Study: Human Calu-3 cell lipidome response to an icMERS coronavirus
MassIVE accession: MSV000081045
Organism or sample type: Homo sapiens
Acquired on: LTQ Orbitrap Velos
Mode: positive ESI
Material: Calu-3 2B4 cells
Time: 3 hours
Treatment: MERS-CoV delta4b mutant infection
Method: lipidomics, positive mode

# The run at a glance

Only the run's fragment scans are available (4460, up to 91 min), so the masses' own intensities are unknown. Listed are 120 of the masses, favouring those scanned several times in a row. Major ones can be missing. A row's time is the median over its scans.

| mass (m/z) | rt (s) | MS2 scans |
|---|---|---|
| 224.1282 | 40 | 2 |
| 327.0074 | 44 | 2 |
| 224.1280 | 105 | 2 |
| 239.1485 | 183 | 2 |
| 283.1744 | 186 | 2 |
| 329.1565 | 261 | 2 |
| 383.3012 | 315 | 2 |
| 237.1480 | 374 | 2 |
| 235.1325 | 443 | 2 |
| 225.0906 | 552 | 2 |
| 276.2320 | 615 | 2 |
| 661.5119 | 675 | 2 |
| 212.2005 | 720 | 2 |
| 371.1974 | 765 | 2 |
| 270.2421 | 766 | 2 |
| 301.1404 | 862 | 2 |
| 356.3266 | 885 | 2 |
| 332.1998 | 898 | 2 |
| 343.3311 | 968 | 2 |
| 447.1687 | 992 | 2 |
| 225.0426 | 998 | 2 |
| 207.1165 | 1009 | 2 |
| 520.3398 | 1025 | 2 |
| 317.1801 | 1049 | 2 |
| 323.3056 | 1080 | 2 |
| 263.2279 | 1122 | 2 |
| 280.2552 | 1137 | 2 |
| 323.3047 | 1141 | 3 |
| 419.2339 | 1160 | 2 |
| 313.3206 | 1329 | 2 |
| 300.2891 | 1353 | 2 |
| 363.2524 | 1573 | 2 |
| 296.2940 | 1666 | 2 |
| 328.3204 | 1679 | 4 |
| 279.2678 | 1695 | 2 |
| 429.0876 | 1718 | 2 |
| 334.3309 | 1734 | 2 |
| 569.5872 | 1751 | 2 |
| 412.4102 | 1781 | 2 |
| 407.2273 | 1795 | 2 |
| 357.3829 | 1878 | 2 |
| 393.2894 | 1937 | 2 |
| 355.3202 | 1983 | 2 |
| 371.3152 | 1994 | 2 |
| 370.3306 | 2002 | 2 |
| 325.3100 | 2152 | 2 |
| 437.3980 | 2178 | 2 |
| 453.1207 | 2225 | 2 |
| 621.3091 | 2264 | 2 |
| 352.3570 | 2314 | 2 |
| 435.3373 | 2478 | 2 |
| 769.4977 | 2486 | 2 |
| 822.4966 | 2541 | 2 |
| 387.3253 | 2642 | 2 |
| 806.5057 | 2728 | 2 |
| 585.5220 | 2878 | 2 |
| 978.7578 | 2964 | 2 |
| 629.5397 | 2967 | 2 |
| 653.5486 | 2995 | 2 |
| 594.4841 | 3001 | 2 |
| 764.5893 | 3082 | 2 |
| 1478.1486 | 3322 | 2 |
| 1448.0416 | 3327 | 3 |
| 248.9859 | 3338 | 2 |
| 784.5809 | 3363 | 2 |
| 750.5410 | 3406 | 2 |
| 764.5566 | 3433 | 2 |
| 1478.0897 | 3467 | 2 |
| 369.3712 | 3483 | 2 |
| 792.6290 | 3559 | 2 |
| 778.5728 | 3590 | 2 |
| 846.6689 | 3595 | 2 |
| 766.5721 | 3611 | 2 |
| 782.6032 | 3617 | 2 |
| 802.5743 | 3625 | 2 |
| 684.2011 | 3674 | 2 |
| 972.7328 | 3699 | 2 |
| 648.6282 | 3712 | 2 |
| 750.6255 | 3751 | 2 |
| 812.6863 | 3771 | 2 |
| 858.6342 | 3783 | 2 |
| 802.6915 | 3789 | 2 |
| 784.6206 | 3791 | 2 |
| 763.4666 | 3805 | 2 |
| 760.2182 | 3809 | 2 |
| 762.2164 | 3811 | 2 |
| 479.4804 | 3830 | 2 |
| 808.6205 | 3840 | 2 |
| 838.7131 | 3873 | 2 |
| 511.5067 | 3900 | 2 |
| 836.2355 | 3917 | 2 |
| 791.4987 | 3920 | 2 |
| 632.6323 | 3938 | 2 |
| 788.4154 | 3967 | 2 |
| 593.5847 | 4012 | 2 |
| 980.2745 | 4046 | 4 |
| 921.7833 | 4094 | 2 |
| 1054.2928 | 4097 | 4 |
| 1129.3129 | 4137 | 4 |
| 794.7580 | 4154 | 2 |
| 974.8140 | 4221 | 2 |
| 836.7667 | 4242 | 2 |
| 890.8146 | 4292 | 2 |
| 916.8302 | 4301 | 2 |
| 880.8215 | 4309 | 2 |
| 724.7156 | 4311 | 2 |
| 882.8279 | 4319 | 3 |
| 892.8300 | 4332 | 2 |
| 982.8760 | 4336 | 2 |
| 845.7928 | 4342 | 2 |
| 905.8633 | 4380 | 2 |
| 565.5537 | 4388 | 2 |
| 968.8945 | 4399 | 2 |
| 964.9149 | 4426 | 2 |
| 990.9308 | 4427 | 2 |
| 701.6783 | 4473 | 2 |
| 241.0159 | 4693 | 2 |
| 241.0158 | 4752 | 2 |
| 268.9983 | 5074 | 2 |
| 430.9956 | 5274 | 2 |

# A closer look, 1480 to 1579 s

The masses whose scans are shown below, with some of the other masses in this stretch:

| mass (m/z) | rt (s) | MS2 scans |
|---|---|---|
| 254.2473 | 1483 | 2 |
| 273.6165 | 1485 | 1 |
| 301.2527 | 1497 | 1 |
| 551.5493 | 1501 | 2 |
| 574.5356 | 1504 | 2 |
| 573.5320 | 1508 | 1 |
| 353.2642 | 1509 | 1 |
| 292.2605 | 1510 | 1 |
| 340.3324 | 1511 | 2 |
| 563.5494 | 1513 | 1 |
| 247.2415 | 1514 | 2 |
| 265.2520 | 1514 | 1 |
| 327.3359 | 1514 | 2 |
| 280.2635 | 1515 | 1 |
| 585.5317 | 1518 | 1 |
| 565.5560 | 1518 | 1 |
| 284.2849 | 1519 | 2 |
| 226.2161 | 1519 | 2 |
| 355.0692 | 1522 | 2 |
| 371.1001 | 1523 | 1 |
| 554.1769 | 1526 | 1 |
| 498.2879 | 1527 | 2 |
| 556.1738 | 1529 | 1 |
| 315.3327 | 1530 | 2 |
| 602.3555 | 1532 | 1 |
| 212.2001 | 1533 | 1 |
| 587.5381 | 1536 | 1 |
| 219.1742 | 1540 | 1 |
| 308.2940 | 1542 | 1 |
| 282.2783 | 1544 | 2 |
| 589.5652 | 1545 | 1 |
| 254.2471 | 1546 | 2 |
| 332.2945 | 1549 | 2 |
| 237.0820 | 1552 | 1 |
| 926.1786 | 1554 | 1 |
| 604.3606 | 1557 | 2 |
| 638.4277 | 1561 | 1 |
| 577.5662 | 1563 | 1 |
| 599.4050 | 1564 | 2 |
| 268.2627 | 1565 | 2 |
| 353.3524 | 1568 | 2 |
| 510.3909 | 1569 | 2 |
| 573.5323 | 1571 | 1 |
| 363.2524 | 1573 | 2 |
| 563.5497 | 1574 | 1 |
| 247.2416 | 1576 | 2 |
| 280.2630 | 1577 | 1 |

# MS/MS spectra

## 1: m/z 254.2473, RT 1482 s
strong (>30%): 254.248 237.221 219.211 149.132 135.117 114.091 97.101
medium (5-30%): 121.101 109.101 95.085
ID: C16H32NO+; most likely C16H31NO as [M+H]+. No structure assigned. Estimated probability 0.91.
Peak assignments: m/z 95.085 C7H11+; m/z 97.101 C7H13+; m/z 109.101 C8H13+; m/z 114.091 C6H12NO+; m/z 121.101 C9H13+; m/z 135.117 C10H15+; m/z 219.211 C16H27+ (H2O + NH3 lost); m/z 237.221 C16H29O+ (NH3 lost); m/z 254.248 precursor

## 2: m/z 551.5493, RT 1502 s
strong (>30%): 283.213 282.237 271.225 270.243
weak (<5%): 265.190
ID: The ion is C35H71N2O2+. A better scan would help confirm this. Much of the strong signal is not assigned to this ion.

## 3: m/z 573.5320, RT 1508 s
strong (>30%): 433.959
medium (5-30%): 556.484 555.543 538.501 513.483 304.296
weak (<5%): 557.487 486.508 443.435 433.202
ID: Best ion formula, uncertain: C35H70N2NaO2+. This ion alone may not settle the call. Much of the strong signal is not assigned to this ion.

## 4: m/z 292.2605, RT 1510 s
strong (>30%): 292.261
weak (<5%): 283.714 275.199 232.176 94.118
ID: Best ion formula, uncertain: C17H35NNaO+. This ion alone may not settle the call.

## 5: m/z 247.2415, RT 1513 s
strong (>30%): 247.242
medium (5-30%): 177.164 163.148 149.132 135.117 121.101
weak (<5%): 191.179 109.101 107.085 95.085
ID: The ion is C18H31+. Estimated probability 1.00.
Peak assignments: m/z 95.085 C7H11+; m/z 107.085 C8H11+; m/z 109.101 C8H13+; m/z 121.101 C9H13+; m/z 135.117 C10H15+; m/z 149.132 C11H17+ (C7H14 lost); m/z 163.148 C12H19+ (C6H12 lost); m/z 177.164 C13H21+ (C5H10 lost); m/z 191.179 C14H23+ (C4H8 lost); m/z 247.242 precursor

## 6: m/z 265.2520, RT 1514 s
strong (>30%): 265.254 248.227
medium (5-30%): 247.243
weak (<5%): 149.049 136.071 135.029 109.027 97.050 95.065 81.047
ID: The ion is C18H33O+. A better scan would help confirm this.

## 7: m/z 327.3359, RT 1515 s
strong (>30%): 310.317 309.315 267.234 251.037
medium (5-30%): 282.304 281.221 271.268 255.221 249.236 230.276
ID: The ion is C20H43N2O+. A better scan would help confirm this.

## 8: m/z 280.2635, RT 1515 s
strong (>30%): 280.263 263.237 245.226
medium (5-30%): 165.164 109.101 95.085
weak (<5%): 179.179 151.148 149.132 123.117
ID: The ion is C18H34NO+. Estimated probability 1.00. Class: Fatty Acyls.
Peak assignments: m/z 95.085 C7H11+; m/z 109.101 C8H13+; m/z 123.117 C9H15+; m/z 149.132 C11H17+; m/z 151.148 C11H19+; m/z 165.164 C12H21+; m/z 179.179 C13H23+; m/z 245.226 C18H29+ (H2O + NH3 lost); m/z 263.237 C18H31O+ (NH3 lost); m/z 280.263 precursor

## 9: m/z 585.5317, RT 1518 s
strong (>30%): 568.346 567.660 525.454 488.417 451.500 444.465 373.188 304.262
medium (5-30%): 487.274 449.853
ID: The ion is C36H70N2NaO2+. This ion alone may not settle the call.

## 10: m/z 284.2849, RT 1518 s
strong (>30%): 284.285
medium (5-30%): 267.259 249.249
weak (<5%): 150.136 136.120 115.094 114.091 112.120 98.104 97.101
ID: Mass differences fit NH3 to 267.259, H2O + NH3 to 249.249. Formula: undetermined. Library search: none.

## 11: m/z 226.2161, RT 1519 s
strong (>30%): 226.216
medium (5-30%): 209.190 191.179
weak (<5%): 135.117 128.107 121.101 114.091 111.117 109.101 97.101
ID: The ion is C14H28NO+. Estimated probability 0.92. Class: Fatty Acyls.
Peak assignments: m/z 97.101 C7H13+; m/z 109.101 C8H13+; m/z 111.117 C8H15+; m/z 114.091 C6H12NO+; m/z 121.101 C9H13+; m/z 128.107 C7H14NO+ (C7H14 lost); m/z 191.179 C14H23+ (H2O + NH3 lost); m/z 209.190 C14H25O+ (NH3 lost); m/z 226.216 precursor

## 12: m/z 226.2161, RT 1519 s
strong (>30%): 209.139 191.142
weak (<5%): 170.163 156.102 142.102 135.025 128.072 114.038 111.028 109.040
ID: The ion is C14H28NO+. A better scan would help confirm this. Much of the strong signal is not assigned to this ion.

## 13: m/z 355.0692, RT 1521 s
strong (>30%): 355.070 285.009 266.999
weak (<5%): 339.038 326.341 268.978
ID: Likely siloxane background ion. Estimated probability 0.95.

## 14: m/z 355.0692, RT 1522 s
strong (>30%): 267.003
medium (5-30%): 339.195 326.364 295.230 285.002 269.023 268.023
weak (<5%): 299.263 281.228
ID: Likely siloxane background ion. A better scan would help confirm this. Estimated probability 0.93.

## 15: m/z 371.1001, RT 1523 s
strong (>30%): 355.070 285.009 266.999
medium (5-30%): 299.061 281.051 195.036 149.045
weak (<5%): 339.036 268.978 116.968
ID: Likely siloxane background ion. Estimated probability 0.95.

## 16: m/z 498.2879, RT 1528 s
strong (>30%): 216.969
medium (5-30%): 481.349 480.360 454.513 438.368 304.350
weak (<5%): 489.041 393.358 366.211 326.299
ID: Best ion formula, uncertain: C26H44NO6S+. A better scan would help confirm this.

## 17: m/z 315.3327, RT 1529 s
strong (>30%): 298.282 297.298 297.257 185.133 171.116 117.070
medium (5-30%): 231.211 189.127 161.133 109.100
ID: Low-mass fragments fit 109.100 C8H13+. Formula: undetermined. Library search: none.

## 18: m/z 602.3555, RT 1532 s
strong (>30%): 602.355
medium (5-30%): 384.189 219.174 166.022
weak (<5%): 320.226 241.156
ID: Likely Cn1c(=O)n(Cc2cc(C(C)(C)C)c(O)c(C(C)(C)C)c2)c(=O)n(Cc2cc(C(C)(C)C)c(O)c(C(C)(C)C)c2)c1=O (C34H49N3O5, [M+Na]+). Estimated probability 0.77.
Chance of each structure for C34H49N3O5 [M+Na]+: Cn1c(=O)n(Cc2cc(C(C)(C)C)c(O)c(C(C)(C)C)c2)c(=O)n(Cc2cc(C(C)(C)C)c(O)c(C(C)(C)C)c2)c1=O: 0.77; something else: 0.23
Peak assignments: m/z 166.022 C4H5N3NaO3+; m/z 219.174 C15H23O+ (*Cc1cc(C(C)(C)C)c(O)c(C(C)(C)C)c1); m/z 241.156 C15H22NaO+; m/z 384.189 C19H27N3NaO4+; m/z 602.355 precursor

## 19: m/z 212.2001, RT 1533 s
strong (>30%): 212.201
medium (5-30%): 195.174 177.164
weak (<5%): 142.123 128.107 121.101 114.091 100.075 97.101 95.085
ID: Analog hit: delta-Tridecalactone | CCCCCCCCC1CCCC(=O)O1 | [M+H]+ | delta -0.9840 | +HN -O. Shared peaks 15, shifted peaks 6. Likely C13H25NO, observed as [M+H]+. Most simply O replaced by NH (such as acid to amide), position undetermined. Treat the relationship as a lead only.
Peak assignments: m/z 95.085 C7H11+; m/z 97.101 C7H13+; m/z 100.075 C5H10NO+; m/z 114.091 C6H12NO+ (C7H14 lost); m/z 128.107 C7H14NO+ (C6H12 lost); m/z 142.123 C8H16NO+ (C5H10 lost); m/z 177.164 C13H21+ (H2O + NH3 lost); m/z 195.174 C13H23O+ (NH3 lost); m/z 212.201 precursor

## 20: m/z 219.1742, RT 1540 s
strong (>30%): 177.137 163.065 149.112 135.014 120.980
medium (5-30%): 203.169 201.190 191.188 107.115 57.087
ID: Best ion formula, uncertain: C15H23O+. A better scan would help confirm this. Much of the strong signal is not assigned to this ion.

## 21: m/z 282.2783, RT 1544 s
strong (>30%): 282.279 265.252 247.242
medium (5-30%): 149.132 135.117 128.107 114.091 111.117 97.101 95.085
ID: A weak lead: FA 18:1 amide, C18H35NO, [M+H]+. Estimated probability 0.61.
Peak assignments: m/z 95.085 C7H11+; m/z 97.101 C7H13+; m/z 111.117 C8H15+; m/z 114.091 C6H12NO+; m/z 128.107 C7H14NO+; m/z 135.117 C10H15+; m/z 149.132 C11H17+; m/z 247.242 C18H31+ (H2O + NH3 lost); m/z 265.252 C18H33O+ (NH3 lost); m/z 282.279 precursor

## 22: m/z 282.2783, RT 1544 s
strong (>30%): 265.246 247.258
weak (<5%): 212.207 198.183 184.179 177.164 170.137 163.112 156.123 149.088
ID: Best ion formula, uncertain: C18H36NO+. Much of the strong signal is not assigned to this ion.

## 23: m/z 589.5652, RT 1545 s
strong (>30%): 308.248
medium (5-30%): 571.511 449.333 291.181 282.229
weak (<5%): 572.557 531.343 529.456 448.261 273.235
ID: Best ion formula, uncertain: C38H73N2O2+. A better scan would help confirm this.

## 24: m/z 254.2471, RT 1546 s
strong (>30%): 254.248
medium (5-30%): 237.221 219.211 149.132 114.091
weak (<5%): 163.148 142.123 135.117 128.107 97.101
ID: C16H32NO+; most likely C16H31NO as [M+H]+. No structure assigned. Estimated probability 0.91. Class: Fatty Acyls.
Peak assignments: m/z 97.101 C7H13+; m/z 114.091 C6H12NO+; m/z 128.107 C7H14NO+; m/z 135.117 C10H15+; m/z 142.123 C8H16NO+; m/z 219.211 C16H27+ (H2O + NH3 lost); m/z 237.221 C16H29O+ (NH3 lost); m/z 254.248 precursor

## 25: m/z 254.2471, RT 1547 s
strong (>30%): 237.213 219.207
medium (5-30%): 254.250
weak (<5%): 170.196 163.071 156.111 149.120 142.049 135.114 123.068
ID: The ion is C16H32NO+. A better scan would help confirm this. Much of the strong signal is not assigned to this ion.

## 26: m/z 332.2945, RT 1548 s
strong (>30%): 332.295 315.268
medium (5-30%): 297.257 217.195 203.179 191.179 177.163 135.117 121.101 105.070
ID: A weak lead: FA 22:4 amide, C22H37NO, [M+H]+. Estimated probability 0.67.
Peak assignments: m/z 105.070 C8H9+; m/z 121.101 C9H13+; m/z 135.117 C10H15+; m/z 177.163 C13H21+; m/z 191.179 C14H23+; m/z 203.179 C15H23+; m/z 217.195 C16H25+; m/z 297.257 C22H33+ (H2O + NH3 lost); m/z 315.268 C22H35O+ (NH3 lost); m/z 332.295 precursor

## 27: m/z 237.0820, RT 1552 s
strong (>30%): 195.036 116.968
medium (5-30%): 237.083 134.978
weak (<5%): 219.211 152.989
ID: Likely inorganic or metal-containing ion. Estimated probability 0.93.

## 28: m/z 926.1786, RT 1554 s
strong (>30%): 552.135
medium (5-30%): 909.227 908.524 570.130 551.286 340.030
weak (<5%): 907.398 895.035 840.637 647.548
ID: Best ion formula, uncertain: C28H47N7O20P3S+. Estimated probability 0.58.

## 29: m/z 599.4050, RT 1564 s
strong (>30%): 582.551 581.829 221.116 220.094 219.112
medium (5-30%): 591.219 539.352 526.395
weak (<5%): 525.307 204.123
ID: Tentative formulas, best first: C35H55N2O6+, score 0.14. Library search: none.

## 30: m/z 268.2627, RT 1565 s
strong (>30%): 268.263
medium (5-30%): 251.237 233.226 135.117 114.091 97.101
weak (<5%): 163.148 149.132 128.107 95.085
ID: A weak lead: FA 17:1 amide, C17H33NO, [M+H]+. Estimated probability 0.55.
Peak assignments: m/z 95.085 C7H11+; m/z 97.101 C7H13+; m/z 114.091 C6H12NO+; m/z 128.107 C7H14NO+; m/z 135.117 C10H15+; m/z 233.226 C17H29+ (H2O + NH3 lost); m/z 251.237 C17H31O+ (NH3 lost); m/z 268.263 precursor

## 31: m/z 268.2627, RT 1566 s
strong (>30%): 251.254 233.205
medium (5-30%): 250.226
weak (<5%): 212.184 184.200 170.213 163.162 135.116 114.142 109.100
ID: Best ion formula, uncertain: C17H34NO+. Much of the strong signal is not assigned to this ion.

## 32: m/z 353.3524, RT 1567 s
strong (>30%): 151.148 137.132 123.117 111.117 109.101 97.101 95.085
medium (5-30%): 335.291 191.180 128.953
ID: Best ion formula, uncertain: C22H45N2O+. A better scan would help confirm this. Estimated probability 0.63.
Peak assignments: m/z 95.085 C7H11+; m/z 97.101 C7H13+; m/z 109.101 C8H13+; m/z 111.117 C8H15+; m/z 123.117 C9H15+; m/z 137.132 C10H17+; m/z 151.148 C11H19+; m/z 191.180 C14H23+

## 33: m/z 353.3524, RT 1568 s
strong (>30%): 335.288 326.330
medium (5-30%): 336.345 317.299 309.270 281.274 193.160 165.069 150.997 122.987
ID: Best ion formula, uncertain: C22H45N2O+. A better scan would help confirm this.

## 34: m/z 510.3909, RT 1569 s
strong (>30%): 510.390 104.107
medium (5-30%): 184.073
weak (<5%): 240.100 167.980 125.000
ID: LPC O-18:0, C26H56NO6P, [M+H]+ (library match).
Peak assignments: m/z 104.107 C5H14NO+; m/z 125.000 C2H6O4P+; m/z 184.073 C5H15NO4P+; m/z 240.100 C8H19NO5P+; m/z 510.390 precursor

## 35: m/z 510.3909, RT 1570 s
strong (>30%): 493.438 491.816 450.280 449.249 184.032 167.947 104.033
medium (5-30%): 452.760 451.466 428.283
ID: Best ion formula, uncertain: C26H57NO6P+.

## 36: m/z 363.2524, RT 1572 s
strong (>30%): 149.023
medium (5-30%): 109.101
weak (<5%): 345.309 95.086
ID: C22H35O4+; most likely C22H34O4 as [M+H]+. No structure assigned. Estimated probability 0.99. Class: Benzene and substituted derivatives.
Chance of each structure for C22H34O4 [M+H]+: Diheptyl phthalate, CCCCCCCOC(=O)c1ccccc1C(=O)OCCCCCCC: 0.09; 2-tetradecoxycarbonylbenzoic acid, CCCCCCCCCCCCCCOC(=O)c1ccccc1C(=O)O: 0.05; Diisoheptyl phthalate, CC(C)CCCCOC(=O)c1ccccc1C(=O)OCCCCC(C)C: 0.04; something else: 0.82
Peak assignments: m/z 95.086 C7H11+; m/z 109.101 C8H13+; m/z 149.023 C8H5O3+

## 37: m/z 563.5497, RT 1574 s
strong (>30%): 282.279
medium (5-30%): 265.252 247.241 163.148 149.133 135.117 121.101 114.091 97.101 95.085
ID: The ion is C36H71N2O2+. Estimated probability 1.00.
Peak assignments: m/z 95.085 C7H11+; m/z 97.101 C7H13+; m/z 114.091 C6H12NO+; m/z 121.101 C9H13+; m/z 135.117 C10H15+; m/z 149.133 C11H17+; m/z 163.148 C12H19+; m/z 247.241 C18H31+; m/z 265.252 C18H33O+; m/z 282.279 C18H36NO+

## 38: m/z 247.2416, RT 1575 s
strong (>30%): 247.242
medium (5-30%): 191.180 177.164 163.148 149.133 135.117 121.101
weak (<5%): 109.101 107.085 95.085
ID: The ion is C18H31+. Estimated probability 1.00.
Peak assignments: m/z 95.085 C7H11+; m/z 107.085 C8H11+; m/z 109.101 C8H13+; m/z 121.101 C9H13+; m/z 135.117 C10H15+; m/z 149.133 C11H17+ (C7H14 lost); m/z 163.148 C12H19+ (C6H12 lost); m/z 177.164 C13H21+ (C5H10 lost); m/z 191.180 C14H23+ (C4H8 lost); m/z 247.242 precursor

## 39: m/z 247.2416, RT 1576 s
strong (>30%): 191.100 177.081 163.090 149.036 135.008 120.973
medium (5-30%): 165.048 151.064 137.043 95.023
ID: The ion is C18H31+. A better scan would help confirm this. Much of the strong signal is not assigned to this ion.

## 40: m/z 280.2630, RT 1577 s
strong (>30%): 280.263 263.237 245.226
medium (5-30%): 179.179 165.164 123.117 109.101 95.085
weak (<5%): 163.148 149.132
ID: The ion is C18H34NO+. Estimated probability 1.00.
Peak assignments: m/z 95.085 C7H11+; m/z 109.101 C8H13+; m/z 123.117 C9H15+; m/z 149.132 C11H17+; m/z 163.148 C12H19+; m/z 165.164 C12H21+; m/z 179.179 C13H23+; m/z 245.226 C18H29+ (H2O + NH3 lost); m/z 263.237 C18H31O+ (NH3 lost); m/z 280.263 precursor

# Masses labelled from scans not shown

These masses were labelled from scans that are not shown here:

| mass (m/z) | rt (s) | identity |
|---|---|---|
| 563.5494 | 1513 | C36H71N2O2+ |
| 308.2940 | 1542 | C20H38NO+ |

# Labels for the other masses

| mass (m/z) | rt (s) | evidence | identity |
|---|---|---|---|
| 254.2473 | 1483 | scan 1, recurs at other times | probably C16H31NO [M+H]+ (perhaps background, or a peak's tail) |
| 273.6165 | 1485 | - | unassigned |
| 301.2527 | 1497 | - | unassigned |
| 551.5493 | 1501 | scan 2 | probably C35H71N2O2+ (the spectrum may be mixed) |
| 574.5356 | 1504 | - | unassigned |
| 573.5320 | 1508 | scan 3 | tentatively C35H70N2NaO2+ (the spectrum may be mixed) |
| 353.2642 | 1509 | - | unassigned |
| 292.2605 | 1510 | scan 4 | tentatively C17H35NNaO+ |
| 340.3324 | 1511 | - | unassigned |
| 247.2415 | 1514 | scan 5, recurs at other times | C18H31+ (perhaps background, or a peak's tail) |
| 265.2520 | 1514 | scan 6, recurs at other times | probably C18H33O+ (perhaps background, or a peak's tail) |
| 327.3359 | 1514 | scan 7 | probably C20H43N2O+ |
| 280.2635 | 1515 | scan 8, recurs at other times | C18H34NO+ (perhaps background, or a peak's tail) |
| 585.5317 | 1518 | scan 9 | probably C36H70N2NaO2+ |
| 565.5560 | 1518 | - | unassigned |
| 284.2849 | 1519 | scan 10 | unassigned |
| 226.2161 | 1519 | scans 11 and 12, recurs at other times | C14H28NO+ (perhaps background, or a peak's tail) |
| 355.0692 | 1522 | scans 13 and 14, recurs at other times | probably a siloxane background ion (perhaps background, or a peak's tail) |
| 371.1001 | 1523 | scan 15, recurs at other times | probably a siloxane background ion (perhaps background, or a peak's tail) |
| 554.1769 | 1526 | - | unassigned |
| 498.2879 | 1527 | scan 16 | tentatively C26H44NO6S+ |
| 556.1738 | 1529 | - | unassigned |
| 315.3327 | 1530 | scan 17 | unassigned |
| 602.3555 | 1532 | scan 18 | likely Cn1c(=O)n(Cc2cc(C(C)(C)C)c(O)c(C(C)(C)C)c2)c(=O)n(Cc2cc(C(C)(C)C)c(O)c(C(C)(C)C)c2)c1=O, C34H49N3O5 [M+Na]+, usually a lab contaminant |
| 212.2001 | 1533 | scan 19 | probably C13H25NO [M+H]+ |
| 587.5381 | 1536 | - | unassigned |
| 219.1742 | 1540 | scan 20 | tentatively C15H23O+ (the spectrum may be mixed) |
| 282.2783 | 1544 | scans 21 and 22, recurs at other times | tentatively FA 18:1 amide, C18H35NO [M+H]+, usually a lab contaminant (perhaps background, or a peak's tail) |
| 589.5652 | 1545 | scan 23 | tentatively C38H73N2O2+ |
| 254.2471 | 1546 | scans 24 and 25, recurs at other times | probably C16H31NO [M+H]+ (perhaps background, or a peak's tail) |
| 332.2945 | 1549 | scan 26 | tentatively FA 22:4 amide, C22H37NO [M+H]+ |
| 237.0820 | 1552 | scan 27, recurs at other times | probably an inorganic or metal-containing ion (perhaps background, or a peak's tail) |
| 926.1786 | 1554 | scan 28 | tentatively C28H47N7O20P3S+ |
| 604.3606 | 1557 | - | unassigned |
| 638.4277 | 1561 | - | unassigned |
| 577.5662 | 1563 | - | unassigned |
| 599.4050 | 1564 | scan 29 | unassigned |
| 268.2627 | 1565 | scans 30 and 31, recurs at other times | tentatively FA 17:1 amide, C17H33NO [M+H]+, usually a lab contaminant (perhaps background, or a peak's tail) |
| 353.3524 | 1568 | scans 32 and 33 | tentatively C22H45N2O+ |
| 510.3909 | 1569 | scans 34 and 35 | putatively LPC O-18:0, C26H56NO6P [M+H]+ |
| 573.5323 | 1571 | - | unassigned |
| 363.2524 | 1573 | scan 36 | probably C22H34O4 [M+H]+ |
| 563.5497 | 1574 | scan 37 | C36H71N2O2+ |
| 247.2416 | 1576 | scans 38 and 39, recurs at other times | C18H31+ (perhaps background, or a peak's tail) |
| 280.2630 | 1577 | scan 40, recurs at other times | C18H34NO+ (perhaps background, or a peak's tail) |